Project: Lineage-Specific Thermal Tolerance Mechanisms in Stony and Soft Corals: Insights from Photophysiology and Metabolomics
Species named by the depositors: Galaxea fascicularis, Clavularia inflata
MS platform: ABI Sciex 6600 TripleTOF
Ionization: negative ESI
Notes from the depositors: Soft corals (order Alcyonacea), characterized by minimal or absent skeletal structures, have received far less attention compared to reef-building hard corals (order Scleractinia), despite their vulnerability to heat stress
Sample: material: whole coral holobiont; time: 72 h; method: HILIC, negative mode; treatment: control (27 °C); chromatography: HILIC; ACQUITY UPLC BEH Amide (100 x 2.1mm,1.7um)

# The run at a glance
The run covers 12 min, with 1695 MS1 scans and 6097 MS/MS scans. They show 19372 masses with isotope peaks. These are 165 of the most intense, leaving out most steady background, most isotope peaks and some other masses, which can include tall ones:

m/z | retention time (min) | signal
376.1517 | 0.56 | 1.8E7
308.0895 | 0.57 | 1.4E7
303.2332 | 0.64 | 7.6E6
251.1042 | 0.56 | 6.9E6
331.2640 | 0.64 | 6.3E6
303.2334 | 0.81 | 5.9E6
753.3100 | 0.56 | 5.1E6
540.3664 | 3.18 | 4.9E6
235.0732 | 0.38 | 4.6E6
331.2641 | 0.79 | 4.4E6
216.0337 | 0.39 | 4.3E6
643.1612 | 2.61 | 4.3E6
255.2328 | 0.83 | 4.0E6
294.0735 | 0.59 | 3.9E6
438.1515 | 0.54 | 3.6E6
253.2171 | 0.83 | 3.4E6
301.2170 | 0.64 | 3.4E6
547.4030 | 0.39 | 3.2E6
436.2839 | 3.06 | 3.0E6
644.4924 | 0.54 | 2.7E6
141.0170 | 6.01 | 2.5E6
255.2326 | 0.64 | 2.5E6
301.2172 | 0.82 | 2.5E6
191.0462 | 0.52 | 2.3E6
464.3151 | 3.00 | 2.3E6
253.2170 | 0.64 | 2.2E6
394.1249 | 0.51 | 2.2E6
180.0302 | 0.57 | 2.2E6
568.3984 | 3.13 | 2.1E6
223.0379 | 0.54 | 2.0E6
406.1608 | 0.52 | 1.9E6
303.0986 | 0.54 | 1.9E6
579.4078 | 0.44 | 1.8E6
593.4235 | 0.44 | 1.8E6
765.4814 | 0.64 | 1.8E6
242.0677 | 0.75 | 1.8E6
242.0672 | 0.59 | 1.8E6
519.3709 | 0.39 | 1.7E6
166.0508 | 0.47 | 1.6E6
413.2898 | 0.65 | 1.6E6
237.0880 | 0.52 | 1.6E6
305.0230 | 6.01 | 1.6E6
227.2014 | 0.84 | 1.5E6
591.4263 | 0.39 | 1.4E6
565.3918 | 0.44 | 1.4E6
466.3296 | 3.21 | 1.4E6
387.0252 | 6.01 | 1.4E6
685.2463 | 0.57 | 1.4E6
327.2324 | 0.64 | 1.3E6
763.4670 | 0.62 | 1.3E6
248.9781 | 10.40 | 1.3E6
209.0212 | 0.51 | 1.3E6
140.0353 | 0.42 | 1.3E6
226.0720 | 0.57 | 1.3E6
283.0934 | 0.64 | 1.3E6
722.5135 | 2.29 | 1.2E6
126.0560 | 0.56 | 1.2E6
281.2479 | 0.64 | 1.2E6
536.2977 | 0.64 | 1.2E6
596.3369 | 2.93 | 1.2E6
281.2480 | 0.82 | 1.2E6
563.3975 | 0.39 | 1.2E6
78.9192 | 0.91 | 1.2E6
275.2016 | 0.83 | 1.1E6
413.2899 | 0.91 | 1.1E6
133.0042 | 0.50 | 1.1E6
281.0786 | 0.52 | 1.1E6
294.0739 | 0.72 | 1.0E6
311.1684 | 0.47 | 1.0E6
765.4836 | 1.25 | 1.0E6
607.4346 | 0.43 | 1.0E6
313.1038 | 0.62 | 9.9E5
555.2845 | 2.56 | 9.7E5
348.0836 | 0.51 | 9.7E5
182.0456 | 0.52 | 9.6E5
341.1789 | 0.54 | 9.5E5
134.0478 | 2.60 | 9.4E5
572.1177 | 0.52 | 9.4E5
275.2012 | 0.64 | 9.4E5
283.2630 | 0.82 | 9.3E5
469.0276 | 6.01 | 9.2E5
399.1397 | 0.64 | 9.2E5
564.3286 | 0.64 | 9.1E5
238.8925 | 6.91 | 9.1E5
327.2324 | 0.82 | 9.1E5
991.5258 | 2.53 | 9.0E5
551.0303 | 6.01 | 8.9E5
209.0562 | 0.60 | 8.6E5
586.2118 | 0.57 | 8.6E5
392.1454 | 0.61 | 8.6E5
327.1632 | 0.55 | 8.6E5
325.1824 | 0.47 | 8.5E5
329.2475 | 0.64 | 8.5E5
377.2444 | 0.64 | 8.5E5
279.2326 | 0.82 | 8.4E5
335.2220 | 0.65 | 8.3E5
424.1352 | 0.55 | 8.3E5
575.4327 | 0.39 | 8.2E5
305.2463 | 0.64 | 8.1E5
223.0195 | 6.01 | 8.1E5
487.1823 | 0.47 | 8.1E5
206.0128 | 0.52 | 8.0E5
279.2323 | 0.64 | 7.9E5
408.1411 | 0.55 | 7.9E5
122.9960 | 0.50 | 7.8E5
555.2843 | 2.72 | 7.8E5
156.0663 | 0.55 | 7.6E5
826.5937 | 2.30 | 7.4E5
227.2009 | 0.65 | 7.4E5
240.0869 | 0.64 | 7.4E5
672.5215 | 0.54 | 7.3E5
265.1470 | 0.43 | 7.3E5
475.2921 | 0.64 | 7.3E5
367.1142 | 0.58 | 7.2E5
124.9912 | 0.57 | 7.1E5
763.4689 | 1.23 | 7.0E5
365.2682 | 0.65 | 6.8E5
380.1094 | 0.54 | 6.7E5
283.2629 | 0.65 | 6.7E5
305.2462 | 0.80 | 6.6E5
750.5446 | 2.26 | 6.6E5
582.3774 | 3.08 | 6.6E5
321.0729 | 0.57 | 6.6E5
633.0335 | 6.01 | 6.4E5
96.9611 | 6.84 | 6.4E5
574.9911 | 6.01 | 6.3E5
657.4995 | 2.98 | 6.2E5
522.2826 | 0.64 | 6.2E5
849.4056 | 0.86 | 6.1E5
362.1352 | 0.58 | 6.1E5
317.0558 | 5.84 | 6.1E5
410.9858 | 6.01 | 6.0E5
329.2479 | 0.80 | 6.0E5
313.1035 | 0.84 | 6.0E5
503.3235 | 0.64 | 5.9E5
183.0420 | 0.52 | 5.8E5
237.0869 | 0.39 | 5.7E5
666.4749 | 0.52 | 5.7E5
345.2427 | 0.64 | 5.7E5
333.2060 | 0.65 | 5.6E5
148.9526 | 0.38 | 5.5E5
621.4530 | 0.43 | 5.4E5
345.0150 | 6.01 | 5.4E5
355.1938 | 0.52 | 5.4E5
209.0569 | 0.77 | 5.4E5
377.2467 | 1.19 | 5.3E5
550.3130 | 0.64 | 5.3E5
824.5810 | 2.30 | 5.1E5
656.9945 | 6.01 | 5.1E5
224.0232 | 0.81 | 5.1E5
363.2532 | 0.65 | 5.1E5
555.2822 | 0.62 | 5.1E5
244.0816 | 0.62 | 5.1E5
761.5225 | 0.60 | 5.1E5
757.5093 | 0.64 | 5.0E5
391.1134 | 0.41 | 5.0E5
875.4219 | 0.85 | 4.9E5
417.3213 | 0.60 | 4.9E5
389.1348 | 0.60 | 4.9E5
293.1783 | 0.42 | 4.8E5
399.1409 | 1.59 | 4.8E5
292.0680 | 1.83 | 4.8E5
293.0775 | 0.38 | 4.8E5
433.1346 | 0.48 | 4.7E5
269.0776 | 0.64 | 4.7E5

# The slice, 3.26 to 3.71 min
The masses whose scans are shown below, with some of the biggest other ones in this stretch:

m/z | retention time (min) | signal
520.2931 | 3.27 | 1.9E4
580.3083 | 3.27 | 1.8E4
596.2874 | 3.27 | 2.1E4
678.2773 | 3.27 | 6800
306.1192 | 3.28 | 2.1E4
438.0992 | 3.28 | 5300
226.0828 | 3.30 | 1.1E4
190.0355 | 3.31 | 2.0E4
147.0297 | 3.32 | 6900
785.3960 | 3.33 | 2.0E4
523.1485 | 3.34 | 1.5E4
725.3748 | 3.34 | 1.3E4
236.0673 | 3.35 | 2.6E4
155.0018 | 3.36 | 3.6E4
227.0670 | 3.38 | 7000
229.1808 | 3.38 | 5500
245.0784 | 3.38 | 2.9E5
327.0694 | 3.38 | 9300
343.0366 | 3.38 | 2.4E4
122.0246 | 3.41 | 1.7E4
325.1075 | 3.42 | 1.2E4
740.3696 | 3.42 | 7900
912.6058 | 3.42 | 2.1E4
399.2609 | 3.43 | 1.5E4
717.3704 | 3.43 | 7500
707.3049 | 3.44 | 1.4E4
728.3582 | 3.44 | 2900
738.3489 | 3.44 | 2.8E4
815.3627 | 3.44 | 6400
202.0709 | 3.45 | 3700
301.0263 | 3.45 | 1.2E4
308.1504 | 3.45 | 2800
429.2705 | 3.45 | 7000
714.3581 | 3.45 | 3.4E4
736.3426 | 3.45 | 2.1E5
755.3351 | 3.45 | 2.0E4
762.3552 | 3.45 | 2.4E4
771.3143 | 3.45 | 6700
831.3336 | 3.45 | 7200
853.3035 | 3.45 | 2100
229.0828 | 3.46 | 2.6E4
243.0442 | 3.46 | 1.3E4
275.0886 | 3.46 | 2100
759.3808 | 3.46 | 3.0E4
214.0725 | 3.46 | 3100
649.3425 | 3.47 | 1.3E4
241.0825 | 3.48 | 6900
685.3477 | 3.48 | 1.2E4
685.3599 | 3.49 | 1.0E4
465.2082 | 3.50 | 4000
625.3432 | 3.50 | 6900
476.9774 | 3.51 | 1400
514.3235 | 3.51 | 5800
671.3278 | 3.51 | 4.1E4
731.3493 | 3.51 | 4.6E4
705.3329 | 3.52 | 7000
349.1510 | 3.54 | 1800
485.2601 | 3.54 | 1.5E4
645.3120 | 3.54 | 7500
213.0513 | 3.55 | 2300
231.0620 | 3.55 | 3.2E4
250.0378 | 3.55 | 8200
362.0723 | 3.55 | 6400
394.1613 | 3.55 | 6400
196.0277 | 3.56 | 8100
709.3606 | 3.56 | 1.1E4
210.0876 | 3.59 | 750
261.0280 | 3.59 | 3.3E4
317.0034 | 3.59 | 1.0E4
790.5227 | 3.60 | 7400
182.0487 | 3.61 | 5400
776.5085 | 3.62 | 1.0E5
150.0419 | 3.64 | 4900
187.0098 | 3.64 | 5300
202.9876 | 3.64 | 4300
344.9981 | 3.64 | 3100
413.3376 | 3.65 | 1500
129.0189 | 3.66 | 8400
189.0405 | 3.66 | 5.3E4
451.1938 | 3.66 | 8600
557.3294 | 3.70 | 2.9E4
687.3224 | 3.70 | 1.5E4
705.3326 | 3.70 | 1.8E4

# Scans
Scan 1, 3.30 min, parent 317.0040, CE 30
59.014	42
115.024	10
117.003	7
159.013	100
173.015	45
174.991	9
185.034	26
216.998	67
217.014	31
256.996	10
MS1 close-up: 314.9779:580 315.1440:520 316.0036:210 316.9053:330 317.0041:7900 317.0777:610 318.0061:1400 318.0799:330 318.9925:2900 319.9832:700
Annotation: Small ions: 59.014 C2H3O2-. Formula candidates: C14H9N2O3S2- 0.12. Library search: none.

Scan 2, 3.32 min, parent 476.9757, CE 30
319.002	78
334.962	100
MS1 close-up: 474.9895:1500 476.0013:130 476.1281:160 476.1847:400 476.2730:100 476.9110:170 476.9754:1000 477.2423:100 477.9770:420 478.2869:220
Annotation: Reads as inorganic or metal-containing ion. A better scan would help confirm this. Confidence 0.78.

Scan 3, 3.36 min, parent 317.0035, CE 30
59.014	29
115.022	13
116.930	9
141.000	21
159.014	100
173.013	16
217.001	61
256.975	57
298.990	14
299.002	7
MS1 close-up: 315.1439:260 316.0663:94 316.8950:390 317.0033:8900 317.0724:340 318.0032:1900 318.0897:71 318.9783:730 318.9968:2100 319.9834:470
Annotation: Small ions: 59.014 C2H3O2-. Formula candidates: C14H9N2O3S2- 0.09. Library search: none.

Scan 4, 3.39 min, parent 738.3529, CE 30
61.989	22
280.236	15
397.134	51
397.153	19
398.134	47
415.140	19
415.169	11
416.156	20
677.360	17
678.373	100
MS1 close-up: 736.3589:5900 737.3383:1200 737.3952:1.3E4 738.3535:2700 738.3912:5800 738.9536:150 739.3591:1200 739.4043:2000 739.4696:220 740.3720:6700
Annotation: Formula candidates: C44H53NO7P- 0.15. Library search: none. The spectrum may be mixed.

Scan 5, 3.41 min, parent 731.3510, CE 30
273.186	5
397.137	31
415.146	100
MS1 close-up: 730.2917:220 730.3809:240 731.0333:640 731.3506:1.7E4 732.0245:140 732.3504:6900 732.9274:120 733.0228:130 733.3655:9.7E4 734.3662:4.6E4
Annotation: Ion formula probably C35H55O16-. Confidence 0.65.
Peak assignments:
  415.146 C15H27O13-
  397.137 C15H25O12-
  273.186 C18H25O2-

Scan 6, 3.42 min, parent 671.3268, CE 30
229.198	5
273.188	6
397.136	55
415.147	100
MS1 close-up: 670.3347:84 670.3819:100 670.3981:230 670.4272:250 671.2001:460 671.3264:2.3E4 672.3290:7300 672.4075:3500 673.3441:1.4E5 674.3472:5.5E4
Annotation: Ion formula probably C33H51O14-.
Peak assignments:
  415.147 C15H27O13-
  397.136 C15H25O12-
  273.188 C18H25O2-
  229.198 C17H25-

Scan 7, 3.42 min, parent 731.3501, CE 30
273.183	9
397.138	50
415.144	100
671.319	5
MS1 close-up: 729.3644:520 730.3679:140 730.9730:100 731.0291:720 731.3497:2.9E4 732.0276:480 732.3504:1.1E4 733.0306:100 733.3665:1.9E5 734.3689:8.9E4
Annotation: Ion formula probably C35H55O16-. Confidence 0.65.
Peak assignments:
  415.144 C15H27O13-
  397.138 C15H25O12-
  273.183 C18H25O2-

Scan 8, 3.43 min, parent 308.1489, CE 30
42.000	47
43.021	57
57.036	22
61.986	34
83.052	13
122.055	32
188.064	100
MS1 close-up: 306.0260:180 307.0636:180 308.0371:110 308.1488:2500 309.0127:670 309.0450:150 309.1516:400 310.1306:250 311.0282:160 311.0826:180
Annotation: Small ions: 83.052 C5H7O-, 57.036 C3H5O-. No confident formula. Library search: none.

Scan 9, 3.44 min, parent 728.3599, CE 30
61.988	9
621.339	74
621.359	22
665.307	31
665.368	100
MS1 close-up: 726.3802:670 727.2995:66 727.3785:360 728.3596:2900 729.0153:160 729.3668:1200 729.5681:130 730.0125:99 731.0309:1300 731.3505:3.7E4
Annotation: Formula candidates: C46H50NO7- 0.18. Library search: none.

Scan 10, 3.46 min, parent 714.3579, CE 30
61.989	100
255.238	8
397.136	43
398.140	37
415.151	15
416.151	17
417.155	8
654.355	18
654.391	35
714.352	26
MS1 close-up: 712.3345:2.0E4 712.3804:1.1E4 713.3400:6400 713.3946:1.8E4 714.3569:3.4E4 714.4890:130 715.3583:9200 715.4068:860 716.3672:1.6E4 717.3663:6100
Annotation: Formula candidates: C35H57NO12P- 0.44. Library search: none.

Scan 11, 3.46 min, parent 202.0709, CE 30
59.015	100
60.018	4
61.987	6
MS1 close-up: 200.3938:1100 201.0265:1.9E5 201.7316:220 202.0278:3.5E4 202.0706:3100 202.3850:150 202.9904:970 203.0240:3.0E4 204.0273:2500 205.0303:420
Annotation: Small ions: 59.015 C2H3O2-. Formula candidates: C8H12NO5- 0.85. The first would be C8H13NO5 as [M-H]-. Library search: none. The spectrum may be mixed.

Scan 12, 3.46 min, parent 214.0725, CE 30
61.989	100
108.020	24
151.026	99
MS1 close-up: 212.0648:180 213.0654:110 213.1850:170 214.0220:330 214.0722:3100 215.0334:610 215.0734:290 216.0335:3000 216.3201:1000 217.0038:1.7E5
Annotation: Formula candidates: C9H12NO5- 0.75. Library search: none.

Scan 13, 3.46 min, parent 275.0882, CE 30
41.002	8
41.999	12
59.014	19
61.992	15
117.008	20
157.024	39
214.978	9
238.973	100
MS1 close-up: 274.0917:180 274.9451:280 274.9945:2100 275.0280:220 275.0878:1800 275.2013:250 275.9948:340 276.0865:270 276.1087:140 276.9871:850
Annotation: Ion formula probably C10H15N2O7-. This ion alone may not settle the call. Much of the strong signal is not assigned to this ion. The spectrum may be mixed.

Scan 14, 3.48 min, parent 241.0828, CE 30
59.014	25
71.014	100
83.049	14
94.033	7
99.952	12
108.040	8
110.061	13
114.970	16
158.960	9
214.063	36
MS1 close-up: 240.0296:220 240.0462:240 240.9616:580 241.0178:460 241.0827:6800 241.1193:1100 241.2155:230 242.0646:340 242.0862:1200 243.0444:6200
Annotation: Ion formula probably C10H13N2O5-. Confidence 0.58.
Peak assignments:
  110.061 C6H8NO-
  83.049 C5H7O-
  71.014 C3H3O2-
  59.014 C2H3O2-

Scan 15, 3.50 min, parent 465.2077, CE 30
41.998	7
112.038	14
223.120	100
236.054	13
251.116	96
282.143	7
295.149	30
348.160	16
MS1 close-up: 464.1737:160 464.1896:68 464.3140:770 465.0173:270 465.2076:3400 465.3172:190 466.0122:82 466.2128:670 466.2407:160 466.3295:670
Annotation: No confident formula. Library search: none.

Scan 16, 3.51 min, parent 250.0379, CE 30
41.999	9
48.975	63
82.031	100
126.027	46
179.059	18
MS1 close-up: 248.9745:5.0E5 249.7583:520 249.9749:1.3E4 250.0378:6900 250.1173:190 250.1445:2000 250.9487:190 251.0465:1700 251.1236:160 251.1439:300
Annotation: Small ions: 82.031 C4H4NO-. No confident formula. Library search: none. The spectrum may be mixed.

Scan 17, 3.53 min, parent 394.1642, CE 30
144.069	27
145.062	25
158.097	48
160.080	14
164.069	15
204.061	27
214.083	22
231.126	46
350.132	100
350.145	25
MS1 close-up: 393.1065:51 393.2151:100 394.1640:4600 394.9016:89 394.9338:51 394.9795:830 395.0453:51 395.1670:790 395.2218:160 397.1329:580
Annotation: C18H24N3O7-; most likely C18H25N3O7 as [M-H]-. No structure assigned. A better scan would help confirm this. Confidence 0.91.
Peak assignments:
  350.132 C16H20N3O6- (C2H4O lost)
  214.083 C8H12N3O4-
  204.061 C6H10N3O5-
  158.097 C11H12N-
  145.062 C5H9N2O3-
Structure candidates for C18H25N3O7 [M-H]-, most likely first:
  Glu-Phe-Thr, CC(O)C(NC(=O)C(Cc1ccccc1)NC(=O)C(N)CCC(=O)O)C(=O)O: 18%
  something else: 82%

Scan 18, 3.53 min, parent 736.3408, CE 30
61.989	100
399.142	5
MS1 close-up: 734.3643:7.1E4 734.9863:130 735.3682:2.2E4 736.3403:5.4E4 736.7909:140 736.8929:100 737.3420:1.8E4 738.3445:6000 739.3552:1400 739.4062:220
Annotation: Formula candidates: C33H54NO17- 0.40. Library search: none.

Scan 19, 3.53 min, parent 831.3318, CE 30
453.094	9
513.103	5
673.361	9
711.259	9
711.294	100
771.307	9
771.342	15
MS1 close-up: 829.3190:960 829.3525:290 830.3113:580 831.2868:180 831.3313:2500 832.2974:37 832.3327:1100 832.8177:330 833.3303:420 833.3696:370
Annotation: Ion formula probably C38H55O20-. A better scan would help confirm this. Confidence 0.80.
Peak assignments:
  771.307 C36H51O18- (C2H4O2 lost)
  711.294 C34H47O16-
  711.259 C37H43O14-

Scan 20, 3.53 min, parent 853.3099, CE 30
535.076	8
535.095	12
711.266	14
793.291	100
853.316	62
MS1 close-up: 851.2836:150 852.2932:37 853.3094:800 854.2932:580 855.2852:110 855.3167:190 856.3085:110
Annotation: Ion formula probably C38H54NaO20-. This ion alone may not settle the call. Confidence 0.81.

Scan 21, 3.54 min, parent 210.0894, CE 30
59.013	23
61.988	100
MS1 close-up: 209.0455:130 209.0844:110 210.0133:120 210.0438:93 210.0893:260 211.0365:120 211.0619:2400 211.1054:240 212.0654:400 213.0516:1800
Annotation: Ion formula probably C9H12N3O3-. Confidence 0.57. The spectrum may be mixed.

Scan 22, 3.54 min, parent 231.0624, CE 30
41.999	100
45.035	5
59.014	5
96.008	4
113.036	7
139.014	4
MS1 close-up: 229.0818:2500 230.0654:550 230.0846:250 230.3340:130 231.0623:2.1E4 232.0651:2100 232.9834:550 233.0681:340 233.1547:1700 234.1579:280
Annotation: C8H11N2O6-; most likely C8H12N2O6 as [M-H]-. No structure assigned. Confidence 0.79. Likely class: Carboxylic acids and derivatives.
Peak assignments:
  139.014 C5H3N2O3- (C3H8O3 lost)
  113.036 C4H5N2O2-
  96.008 C4H2NO2-
  59.014 C2H3O2-
  45.035 C2H5O-
  41.999 CNO-

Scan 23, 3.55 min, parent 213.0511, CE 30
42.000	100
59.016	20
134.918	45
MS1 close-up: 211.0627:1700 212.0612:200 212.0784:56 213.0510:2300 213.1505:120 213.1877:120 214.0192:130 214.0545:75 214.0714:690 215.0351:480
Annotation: Ion formula probably C8H9N2O5-. This ion alone may not settle the call. Confidence 0.82.
Peak assignments:
  42.000 CNO-

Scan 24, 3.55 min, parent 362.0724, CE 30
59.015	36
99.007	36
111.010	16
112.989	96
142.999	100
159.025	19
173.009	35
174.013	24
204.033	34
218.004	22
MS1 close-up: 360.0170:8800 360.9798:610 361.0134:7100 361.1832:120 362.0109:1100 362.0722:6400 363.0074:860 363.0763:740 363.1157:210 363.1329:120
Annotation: Small ions: 59.015 C2H3O2-. No confident formula. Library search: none.

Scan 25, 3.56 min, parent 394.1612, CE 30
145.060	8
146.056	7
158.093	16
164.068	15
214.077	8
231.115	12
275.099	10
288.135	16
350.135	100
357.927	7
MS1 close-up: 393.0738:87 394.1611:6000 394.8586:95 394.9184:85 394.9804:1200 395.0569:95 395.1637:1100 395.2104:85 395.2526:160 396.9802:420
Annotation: C18H24N3O7-; most likely C18H25N3O7 as [M-H]-. No structure assigned. Confidence 0.96.
Peak assignments:
  350.135 C16H20N3O6- (C2H4O lost)
  288.135 C15H18N3O3-
  231.115 C13H15N2O2-
  164.068 C4H10N3O4-
  158.093 C6H12N3O2-
  146.056 C4H8N3O3-
Structure candidates for C18H25N3O7 [M-H]-, most likely first:
  Glu-Phe-Thr, CC(O)C(NC(=O)C(Cc1ccccc1)NC(=O)C(N)CCC(=O)O)C(=O)O: 20%
  something else: 80%

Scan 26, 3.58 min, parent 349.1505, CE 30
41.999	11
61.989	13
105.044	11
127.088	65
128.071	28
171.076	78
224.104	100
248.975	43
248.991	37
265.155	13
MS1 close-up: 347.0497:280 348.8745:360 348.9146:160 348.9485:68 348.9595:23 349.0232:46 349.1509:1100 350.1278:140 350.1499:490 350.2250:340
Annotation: Formula candidates: C16H21N4O5- 0.20. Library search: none.

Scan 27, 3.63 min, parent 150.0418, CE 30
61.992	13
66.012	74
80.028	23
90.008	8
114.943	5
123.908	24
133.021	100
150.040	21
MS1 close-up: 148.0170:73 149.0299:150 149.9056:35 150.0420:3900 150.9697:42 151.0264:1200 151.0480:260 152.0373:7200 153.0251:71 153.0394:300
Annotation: The ion is C5H4N5O-. A better scan would help confirm this. Much of the strong signal is not assigned to this ion.

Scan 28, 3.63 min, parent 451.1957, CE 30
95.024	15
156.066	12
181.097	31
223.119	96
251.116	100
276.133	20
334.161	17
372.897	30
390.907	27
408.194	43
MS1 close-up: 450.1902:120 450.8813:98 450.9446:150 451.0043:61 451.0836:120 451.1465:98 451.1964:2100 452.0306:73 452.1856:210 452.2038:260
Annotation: Neutral losses: HNCO to 408.194. No confident formula. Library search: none.

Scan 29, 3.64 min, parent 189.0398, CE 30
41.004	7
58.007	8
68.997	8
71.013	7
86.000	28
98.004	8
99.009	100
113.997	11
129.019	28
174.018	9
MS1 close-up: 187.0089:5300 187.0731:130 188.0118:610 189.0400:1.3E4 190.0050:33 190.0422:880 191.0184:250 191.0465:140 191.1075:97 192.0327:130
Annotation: The ion is C7H9O6-. Confidence 0.91.
Peak assignments:
  129.019 C5H5O4- (C2H4O2 lost)
  99.009 C4H3O3- (C3H6O3 lost)
  71.013 C3H3O2-
  68.997 C3HO2-
  41.004 C2HO-

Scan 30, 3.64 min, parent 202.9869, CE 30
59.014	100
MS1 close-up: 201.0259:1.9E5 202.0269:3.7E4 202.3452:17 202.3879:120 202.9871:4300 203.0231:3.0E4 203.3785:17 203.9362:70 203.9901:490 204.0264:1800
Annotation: Small ions: 59.014 C2H3O2-. Formula candidates: C3H9O6P2- 0.46. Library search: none. The spectrum may be mixed.

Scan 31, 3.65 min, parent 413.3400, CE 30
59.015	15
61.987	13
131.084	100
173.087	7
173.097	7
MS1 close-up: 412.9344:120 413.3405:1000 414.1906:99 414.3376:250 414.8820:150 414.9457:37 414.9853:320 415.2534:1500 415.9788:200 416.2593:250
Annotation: Small ions: 59.015 C2H3O2-. Formula candidates: C23H45N2O4- 0.18. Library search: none.

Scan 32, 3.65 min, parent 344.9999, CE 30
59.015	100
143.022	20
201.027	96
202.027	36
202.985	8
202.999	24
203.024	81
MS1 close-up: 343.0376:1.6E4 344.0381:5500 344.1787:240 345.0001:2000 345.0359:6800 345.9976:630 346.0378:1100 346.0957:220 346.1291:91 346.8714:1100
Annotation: Small ions: 59.015 C2H3O2-. Formula candidates: C15H9N2O4S2- 0.43. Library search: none. The spectrum may be mixed.

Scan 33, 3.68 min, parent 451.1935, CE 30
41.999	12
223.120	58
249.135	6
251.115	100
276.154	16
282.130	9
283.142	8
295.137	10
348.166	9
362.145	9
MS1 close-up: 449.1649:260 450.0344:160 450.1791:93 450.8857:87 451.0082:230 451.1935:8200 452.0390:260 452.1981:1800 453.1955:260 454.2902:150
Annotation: Formula candidates: C18H31N2O11- 0.10. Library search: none.

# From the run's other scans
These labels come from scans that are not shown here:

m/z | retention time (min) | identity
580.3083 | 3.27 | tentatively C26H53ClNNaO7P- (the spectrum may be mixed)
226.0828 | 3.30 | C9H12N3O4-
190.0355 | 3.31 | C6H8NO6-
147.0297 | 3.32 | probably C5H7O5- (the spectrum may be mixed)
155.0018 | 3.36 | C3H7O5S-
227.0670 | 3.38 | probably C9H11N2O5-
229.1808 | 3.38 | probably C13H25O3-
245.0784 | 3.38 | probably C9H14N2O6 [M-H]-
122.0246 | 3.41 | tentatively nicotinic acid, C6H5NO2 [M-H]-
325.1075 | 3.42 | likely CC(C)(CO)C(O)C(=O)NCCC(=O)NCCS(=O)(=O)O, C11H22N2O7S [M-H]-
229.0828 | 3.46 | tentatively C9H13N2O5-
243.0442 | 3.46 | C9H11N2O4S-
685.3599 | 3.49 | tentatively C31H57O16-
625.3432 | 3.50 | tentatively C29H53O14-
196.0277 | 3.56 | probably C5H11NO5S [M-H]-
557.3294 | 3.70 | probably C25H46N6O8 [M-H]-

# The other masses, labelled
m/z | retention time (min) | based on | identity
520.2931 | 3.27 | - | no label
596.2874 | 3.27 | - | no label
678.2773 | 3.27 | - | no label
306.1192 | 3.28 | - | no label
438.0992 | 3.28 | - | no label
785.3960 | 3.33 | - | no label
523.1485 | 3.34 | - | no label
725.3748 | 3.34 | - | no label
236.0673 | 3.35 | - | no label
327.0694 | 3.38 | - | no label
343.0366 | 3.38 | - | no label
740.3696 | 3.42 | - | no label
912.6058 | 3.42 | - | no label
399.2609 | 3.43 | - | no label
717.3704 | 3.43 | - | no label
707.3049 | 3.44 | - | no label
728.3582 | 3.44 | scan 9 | no label
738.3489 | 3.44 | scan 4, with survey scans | probably an isotope peak of 736.3426
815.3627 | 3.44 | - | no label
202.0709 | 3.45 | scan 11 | no label
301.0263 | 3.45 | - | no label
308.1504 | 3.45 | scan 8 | no label
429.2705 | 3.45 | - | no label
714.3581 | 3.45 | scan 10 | no label
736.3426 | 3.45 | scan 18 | no label
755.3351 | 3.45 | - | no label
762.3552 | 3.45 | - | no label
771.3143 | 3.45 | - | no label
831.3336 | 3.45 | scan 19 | tentatively C38H55O20-
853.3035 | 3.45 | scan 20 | tentatively C38H54NaO20-
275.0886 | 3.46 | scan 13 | tentatively C10H15N2O7- (the spectrum may be mixed)
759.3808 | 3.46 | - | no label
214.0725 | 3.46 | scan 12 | no label
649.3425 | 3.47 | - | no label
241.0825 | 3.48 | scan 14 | tentatively C10H13N2O5-
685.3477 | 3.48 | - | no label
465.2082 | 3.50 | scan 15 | no label
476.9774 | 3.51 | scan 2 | probably an inorganic or metal-containing ion
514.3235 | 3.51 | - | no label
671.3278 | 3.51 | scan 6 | tentatively C33H51O14-
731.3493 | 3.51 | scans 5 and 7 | tentatively C35H55O16-
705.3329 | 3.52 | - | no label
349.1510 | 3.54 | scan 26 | no label
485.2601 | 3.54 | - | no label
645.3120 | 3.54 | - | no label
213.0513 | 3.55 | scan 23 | tentatively C8H9N2O5-
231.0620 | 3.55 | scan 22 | probably C8H12N2O6 [M-H]-
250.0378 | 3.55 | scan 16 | no label
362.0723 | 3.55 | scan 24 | no label
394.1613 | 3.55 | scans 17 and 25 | probably C18H25N3O7 [M-H]-
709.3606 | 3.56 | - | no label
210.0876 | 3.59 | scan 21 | tentatively C9H12N3O3- (the spectrum may be mixed)
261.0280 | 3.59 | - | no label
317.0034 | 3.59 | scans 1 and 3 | no label
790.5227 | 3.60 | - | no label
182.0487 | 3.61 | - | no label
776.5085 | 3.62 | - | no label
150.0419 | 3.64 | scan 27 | probably C5H4N5O- (the spectrum may be mixed)
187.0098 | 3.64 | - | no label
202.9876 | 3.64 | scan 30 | no label
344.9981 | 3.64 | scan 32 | no label
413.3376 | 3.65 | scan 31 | no label
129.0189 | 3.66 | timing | probably an in-source fragment of the molecule that gives 189.0405 (C7H9O6-)
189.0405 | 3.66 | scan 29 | C7H9O6-
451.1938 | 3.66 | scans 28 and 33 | no label
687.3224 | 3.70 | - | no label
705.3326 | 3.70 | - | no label